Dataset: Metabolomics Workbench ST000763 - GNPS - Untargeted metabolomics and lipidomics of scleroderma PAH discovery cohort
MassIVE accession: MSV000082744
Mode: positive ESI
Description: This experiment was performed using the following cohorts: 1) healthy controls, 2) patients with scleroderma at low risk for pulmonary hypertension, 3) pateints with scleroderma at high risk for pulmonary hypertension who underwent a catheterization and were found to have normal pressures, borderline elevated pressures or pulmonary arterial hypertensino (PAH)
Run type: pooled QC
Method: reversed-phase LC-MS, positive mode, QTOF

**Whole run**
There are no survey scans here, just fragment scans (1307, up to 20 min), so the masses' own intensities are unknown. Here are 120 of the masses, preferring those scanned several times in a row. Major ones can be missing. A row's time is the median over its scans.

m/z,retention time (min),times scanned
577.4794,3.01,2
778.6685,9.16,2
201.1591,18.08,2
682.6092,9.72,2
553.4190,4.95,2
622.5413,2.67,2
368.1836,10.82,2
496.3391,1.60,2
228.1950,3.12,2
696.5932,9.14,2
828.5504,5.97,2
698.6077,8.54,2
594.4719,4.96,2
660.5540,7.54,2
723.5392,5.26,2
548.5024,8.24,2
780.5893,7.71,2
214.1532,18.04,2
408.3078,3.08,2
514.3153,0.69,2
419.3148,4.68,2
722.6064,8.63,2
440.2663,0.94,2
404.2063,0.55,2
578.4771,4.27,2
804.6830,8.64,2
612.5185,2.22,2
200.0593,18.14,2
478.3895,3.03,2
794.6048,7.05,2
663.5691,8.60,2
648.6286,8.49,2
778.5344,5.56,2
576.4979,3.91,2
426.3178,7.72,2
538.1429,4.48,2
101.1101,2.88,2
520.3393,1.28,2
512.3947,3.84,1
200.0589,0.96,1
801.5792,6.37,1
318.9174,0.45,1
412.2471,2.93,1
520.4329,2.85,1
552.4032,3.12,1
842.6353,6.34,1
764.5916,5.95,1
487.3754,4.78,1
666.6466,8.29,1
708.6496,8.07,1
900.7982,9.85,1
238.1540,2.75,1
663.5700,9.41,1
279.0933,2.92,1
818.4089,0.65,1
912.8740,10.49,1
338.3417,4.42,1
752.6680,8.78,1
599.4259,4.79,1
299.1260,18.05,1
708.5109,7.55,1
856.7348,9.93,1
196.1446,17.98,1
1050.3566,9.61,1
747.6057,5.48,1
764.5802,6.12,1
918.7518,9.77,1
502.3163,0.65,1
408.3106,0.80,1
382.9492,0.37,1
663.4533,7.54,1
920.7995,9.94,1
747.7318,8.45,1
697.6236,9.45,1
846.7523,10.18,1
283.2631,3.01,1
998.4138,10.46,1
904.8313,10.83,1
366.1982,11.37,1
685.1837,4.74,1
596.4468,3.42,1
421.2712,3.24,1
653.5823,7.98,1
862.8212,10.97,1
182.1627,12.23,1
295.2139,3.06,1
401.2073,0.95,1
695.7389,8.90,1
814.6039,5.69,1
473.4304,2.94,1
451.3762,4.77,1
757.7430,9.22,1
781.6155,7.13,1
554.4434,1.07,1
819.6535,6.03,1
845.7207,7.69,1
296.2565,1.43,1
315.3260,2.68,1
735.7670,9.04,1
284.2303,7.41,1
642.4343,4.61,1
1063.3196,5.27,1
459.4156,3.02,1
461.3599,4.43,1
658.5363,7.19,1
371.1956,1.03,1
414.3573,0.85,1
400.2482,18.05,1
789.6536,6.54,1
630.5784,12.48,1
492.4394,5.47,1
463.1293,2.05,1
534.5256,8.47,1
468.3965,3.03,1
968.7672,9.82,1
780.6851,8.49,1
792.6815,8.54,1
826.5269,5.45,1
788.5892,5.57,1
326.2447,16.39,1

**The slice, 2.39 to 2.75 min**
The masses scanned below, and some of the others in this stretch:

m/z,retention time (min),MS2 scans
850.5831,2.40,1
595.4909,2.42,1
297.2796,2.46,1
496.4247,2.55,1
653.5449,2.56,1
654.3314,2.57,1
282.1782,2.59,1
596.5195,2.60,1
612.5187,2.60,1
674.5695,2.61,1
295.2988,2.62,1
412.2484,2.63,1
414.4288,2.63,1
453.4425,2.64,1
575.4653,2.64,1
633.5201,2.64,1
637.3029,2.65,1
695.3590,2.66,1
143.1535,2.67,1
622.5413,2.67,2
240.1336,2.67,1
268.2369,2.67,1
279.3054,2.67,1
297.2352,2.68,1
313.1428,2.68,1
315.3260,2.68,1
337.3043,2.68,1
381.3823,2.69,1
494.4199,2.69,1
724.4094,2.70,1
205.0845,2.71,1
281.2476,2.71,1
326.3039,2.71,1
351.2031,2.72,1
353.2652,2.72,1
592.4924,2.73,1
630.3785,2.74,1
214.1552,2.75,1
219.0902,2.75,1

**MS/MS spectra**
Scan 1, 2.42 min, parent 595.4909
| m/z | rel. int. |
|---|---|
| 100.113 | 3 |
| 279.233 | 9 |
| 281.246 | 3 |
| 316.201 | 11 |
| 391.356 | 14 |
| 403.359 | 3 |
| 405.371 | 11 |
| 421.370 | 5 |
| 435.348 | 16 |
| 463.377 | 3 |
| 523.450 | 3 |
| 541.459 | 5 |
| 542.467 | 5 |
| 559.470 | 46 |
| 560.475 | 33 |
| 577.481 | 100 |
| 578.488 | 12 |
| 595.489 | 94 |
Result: Mass differences fit H2O to 577.481, 2 H2O to 559.470. Assigned ions: 577.481 C36H65O5+, 559.470 C36H63O4+, 435.348 C27H47O4+, 405.371 C27H49O2+, 391.356 C26H47O2+, 279.233 C18H31O2+. Ion C36H67O6+, likely [M+H]+ of C36H66O6; structure open. (p = 0.87)

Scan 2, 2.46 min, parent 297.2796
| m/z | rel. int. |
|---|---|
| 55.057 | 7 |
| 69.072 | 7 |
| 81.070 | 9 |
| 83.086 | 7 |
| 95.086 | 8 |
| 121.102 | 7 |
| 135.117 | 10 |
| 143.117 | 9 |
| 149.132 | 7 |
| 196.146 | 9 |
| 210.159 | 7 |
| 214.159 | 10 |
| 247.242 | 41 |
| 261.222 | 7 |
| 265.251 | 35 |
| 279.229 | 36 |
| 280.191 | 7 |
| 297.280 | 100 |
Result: Ion formula C19H37O2+; adduct and structure open. This scan alone may not settle the call.

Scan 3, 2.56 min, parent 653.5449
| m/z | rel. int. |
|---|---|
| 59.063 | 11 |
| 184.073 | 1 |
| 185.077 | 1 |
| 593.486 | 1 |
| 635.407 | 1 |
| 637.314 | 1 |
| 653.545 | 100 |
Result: Tentative composition C38H73N2O6+. This ion alone may not settle the call.

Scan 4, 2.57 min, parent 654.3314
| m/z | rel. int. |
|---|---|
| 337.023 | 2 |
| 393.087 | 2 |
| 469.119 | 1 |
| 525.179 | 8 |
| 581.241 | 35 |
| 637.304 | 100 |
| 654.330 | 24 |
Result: Mass differences fit NH3 to 637.304. Fragment formulas: 637.304 C33H51O8P2+, 581.241 C29H43O8P2+. [M+NH4]+ of C33H50O8P2; best candidate, uncertain: CC(C)(C)c1ccc(OP2(=O)OCC3(CO2)COP(=O)(Oc2ccc(C(C)(C)C)cc2C(C)(C)C)OC3)c(C(C)(C)C)c1. (p = 0.63).
Possible structures for C33H50O8P2 [M+NH4]+ (probability):
- 0.63 CC(C)(C)c1ccc(OP2(=O)OCC3(CO2)COP(=O)(Oc2ccc(C(C)(C)C)cc2C(C)(C)C)OC3)c(C(C)(C)C)c1
- 0.37 something else

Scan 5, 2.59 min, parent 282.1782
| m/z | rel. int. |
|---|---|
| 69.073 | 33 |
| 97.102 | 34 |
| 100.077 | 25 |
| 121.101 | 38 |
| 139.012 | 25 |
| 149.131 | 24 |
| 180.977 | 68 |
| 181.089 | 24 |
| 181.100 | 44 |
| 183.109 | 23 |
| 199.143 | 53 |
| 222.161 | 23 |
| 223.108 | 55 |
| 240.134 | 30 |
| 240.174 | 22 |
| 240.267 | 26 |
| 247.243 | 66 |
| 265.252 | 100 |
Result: Not annotated.

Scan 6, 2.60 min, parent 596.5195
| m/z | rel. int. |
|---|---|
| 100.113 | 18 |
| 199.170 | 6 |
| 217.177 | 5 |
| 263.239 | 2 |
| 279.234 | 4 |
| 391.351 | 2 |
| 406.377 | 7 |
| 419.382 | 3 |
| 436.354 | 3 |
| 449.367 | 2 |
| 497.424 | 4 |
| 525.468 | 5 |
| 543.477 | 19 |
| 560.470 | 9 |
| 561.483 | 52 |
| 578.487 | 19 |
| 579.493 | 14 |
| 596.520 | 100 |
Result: Mass differences fit NH3 to 579.493, H2O + NH3 to 561.483. By mass alone: 100.113 C6H14N+.

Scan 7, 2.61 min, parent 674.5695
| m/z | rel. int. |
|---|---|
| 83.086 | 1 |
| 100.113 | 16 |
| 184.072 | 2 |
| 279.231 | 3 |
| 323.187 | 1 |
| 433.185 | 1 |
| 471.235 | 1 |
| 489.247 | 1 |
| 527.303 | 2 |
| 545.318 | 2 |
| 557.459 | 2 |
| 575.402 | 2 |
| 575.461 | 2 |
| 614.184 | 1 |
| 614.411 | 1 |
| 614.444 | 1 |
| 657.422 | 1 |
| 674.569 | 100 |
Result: By mass alone: 100.113 C6H14N+, 83.086 C6H11+. Ranked ion formulas (unconfirmed): C42H76NO5+, score 0.29.

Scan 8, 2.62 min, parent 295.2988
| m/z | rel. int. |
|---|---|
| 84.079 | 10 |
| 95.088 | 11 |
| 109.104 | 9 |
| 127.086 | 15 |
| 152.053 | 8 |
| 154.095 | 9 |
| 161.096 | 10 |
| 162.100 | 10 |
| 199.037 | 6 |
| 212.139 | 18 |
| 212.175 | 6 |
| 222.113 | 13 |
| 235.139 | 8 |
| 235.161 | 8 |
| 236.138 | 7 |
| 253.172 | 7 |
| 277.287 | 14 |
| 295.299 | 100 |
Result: Unknown.

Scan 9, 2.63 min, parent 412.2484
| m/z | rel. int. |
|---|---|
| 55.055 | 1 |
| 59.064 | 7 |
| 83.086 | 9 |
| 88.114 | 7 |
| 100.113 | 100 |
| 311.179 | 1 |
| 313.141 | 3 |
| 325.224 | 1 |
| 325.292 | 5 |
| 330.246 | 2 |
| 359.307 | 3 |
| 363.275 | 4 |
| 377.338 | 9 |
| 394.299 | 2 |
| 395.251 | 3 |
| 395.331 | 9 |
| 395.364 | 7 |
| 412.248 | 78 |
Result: By mass alone: 100.113 C6H14N+, 83.086 C6H11+. Ranked ion formulas (unconfirmed): C25H34NO4+, score 0.20.

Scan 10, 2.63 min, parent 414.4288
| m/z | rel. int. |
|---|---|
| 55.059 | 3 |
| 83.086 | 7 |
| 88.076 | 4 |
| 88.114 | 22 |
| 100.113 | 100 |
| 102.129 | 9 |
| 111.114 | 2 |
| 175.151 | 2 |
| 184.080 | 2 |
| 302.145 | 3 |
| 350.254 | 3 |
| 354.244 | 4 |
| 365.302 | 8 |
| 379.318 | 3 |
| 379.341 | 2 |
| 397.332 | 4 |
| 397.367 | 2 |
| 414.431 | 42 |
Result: By mass alone: 100.113 C6H14N+, 83.086 C6H11+. Ranked ion formulas (unconfirmed): C26H56NO2+, score 0.14.

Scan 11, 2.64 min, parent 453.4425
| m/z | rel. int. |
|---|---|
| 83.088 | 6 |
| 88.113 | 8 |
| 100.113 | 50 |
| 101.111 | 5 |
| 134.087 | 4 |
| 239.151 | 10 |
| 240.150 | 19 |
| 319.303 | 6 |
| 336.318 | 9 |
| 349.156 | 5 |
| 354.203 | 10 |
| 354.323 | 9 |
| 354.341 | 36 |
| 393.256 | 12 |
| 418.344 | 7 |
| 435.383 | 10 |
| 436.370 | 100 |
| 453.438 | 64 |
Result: By mass alone: 100.113 C6H14N+, 88.113 C5H14N+.

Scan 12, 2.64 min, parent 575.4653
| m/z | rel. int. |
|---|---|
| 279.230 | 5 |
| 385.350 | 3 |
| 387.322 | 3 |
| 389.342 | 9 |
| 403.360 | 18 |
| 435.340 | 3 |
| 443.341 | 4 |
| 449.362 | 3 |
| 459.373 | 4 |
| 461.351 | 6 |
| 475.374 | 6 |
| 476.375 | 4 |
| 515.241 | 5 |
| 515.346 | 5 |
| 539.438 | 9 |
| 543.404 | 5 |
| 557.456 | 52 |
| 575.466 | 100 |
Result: Mass differences fit H2O to 557.456. Tentative composition C36H63O5+. (p = 0.78)

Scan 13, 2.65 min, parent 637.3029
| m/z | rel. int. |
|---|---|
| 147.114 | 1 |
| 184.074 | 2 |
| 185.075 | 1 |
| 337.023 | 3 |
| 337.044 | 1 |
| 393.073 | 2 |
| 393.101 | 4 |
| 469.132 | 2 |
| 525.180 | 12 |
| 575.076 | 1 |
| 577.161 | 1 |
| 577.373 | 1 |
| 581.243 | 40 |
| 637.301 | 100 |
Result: Comes out with scan 4, and together they fit one molecule, C33H50O8P2, as [M+NH4]+ there and [M+H]+ here. Without that clue: Mass differences fit C4H8 to 581.243. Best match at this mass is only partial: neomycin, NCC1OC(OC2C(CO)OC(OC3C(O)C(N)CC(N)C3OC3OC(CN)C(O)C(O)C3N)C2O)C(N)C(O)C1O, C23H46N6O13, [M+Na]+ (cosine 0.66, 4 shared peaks).

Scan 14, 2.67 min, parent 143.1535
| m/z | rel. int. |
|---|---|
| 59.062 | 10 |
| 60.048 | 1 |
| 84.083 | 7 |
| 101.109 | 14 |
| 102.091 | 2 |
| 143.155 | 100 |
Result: Tentative composition C8H19N2+. This spectrum alone may not be enough to confirm it.

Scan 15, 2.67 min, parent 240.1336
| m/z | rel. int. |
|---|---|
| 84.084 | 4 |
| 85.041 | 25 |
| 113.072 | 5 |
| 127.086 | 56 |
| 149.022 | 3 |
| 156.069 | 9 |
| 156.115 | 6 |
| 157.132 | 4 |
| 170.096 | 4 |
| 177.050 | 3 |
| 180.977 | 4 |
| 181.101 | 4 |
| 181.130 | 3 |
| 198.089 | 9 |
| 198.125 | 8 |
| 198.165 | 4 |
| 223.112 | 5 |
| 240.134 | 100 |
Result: Mass differences fit C2H2O to 198.125. Tentative composition C11H18N3O3+. (p = 0.59)

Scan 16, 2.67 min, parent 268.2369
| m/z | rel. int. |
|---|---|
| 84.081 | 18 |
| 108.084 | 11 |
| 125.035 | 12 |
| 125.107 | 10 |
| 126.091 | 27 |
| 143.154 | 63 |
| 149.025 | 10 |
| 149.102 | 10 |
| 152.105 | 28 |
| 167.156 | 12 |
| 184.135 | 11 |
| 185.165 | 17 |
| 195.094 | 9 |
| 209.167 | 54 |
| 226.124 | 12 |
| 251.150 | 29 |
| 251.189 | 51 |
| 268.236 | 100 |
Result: By mass alone: 143.154 C8H19N2+, 125.107 C7H13N2+, 84.081 C5H10N+.

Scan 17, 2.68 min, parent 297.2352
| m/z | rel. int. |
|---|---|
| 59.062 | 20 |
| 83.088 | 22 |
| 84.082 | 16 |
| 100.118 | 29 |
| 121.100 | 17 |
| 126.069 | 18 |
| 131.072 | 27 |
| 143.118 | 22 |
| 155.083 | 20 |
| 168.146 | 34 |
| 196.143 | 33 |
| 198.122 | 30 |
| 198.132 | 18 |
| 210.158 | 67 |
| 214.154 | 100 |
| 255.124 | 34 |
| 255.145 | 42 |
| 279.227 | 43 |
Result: Mass differences fit H2O to 279.227.

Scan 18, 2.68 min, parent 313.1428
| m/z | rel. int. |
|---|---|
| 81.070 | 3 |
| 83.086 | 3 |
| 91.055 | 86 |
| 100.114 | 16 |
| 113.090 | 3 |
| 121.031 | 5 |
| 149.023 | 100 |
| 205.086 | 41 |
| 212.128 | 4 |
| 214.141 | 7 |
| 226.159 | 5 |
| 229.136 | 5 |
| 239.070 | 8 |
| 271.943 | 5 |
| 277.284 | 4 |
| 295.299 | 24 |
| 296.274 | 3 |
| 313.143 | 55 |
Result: [M+H]+ of C19H20O4; probably Benzyl butyl phthalate, CCCCOC(=O)c1ccccc1C(=O)OCc1ccccc1 or a near isomer. This scan alone may not settle the call. (p = 0.80)

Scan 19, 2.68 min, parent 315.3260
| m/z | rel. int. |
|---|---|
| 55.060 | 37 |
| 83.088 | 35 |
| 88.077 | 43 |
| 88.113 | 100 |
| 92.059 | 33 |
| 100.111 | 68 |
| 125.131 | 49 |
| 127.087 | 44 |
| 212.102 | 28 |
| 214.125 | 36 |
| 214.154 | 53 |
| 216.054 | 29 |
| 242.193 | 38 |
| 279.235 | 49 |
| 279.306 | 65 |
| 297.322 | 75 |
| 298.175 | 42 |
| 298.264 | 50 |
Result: Mass differences fit 2 H2O to 279.306.

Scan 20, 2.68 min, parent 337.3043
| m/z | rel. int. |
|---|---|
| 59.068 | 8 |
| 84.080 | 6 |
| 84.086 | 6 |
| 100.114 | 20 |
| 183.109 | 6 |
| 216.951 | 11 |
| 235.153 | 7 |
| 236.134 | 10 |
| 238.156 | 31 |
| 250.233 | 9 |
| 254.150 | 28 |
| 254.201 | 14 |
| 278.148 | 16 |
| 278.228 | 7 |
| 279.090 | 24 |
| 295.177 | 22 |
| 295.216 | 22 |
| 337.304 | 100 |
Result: By mass alone: 84.080 C5H10N+.

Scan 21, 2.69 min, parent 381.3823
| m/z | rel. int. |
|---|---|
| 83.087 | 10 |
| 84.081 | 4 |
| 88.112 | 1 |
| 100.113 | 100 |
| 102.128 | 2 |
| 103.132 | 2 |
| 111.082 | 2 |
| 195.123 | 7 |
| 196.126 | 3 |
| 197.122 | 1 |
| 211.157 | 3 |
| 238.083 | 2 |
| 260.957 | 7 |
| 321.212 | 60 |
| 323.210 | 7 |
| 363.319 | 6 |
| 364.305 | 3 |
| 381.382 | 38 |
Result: Tentatively the lipid FA 18:1 amide of 1,6-hexanediamine (C24H48N2O, [M+H]+). (p = 0.53)

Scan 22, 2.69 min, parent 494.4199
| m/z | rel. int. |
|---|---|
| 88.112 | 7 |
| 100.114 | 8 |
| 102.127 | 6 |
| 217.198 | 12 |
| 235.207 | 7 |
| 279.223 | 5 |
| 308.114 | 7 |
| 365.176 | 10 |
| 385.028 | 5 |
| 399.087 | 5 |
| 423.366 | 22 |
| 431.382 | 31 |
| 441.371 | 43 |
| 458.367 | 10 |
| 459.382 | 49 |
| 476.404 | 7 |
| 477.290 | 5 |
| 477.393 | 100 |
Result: Mass differences fit NH3 to 477.393, H2O + NH3 to 459.382. By mass alone: 88.112 C5H14N+. Ranked ion formulas (unconfirmed): C30H56NO4+, score 0.83.

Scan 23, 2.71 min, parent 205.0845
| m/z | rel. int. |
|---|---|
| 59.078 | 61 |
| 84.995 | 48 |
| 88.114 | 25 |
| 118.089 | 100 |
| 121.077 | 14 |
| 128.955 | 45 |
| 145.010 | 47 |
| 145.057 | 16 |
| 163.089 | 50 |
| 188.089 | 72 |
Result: Tentative composition C12H13O3+. This scan alone may not settle the call.

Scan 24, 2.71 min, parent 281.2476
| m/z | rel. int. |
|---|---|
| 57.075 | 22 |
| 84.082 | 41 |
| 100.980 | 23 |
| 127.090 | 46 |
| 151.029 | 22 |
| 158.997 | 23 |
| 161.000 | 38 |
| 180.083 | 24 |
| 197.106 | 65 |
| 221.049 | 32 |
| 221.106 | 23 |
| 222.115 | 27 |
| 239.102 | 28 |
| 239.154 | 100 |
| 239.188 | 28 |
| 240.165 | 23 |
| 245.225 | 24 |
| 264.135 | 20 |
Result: No confident match or formula.

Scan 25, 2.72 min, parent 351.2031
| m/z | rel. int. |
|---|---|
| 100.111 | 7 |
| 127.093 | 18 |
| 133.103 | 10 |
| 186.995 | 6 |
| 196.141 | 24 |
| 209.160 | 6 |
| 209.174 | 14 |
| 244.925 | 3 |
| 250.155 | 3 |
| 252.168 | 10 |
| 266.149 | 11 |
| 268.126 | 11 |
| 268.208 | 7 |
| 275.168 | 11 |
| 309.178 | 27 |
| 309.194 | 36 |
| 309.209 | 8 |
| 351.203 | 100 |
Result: Mass differences fit C2H2O to 309.194. By mass alone: 100.111 C6H14N+.

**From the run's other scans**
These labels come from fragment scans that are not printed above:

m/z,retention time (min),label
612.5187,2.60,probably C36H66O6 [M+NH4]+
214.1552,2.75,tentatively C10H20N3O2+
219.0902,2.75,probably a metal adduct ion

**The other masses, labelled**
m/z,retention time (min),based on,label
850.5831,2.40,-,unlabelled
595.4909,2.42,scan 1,probably C36H66O6 [M+H]+
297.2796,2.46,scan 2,probably C19H37O2+
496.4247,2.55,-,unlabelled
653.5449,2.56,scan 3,tentatively C38H73N2O6+
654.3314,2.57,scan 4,"tentatively CC(C)(C)c1ccc(OP2(=O)OCC3(CO2)COP(=O)(Oc2ccc(C(C)(C)C)cc2C(C)(C)C)OC3)c(C(C)(C)C)c1, C33H50O8P2 [M+NH4]+, usually a lab contaminant"
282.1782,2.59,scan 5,unlabelled
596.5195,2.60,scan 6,unlabelled
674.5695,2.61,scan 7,unlabelled
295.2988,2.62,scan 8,unlabelled
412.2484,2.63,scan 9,unlabelled
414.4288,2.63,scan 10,unlabelled
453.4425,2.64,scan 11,unlabelled
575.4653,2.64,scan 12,tentatively C36H63O5+
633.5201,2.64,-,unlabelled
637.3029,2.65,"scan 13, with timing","probably [M+H]+ of the molecule that gives 654.3314 (C33H50O8P2), usually a lab contaminant"
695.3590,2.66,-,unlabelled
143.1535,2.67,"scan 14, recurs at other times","tentatively C8H19N2+ (perhaps background, or a peak's tail)"
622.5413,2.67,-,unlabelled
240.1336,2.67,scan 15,tentatively C11H18N3O3+
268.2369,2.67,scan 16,unlabelled
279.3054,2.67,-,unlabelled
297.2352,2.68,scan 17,unlabelled
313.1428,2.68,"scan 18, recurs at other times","likely Benzyl butyl phthalate or an isomer, C19H20O4 [M+H]+, usually a lab contaminant (perhaps background, or a peak's tail)"
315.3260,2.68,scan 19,unlabelled
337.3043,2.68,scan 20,unlabelled
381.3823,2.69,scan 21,"tentatively FA 18:1 amide of 1,6-hexanediamine, C24H48N2O [M+H]+, usually a lab contaminant"
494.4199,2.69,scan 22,unlabelled
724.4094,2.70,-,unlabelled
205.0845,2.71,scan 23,tentatively C12H13O3+
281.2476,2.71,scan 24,unlabelled
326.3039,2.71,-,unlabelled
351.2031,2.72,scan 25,unlabelled
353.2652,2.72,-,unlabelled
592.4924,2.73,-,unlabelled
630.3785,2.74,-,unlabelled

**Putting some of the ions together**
- At 2.57 min, 2 masses probably come from one molecule, tentatively CC(C)(C)c1ccc(OP2(=O)OCC3(CO2)COP(=O)(Oc2ccc(C(C)(C)C)cc2C(C)(C)C)OC3)c(C(C)(C)C)c1 (C33H50O8P2), usually a lab contaminant: 654.3314 [M+NH4]+ and 637.3029 [M+H]+.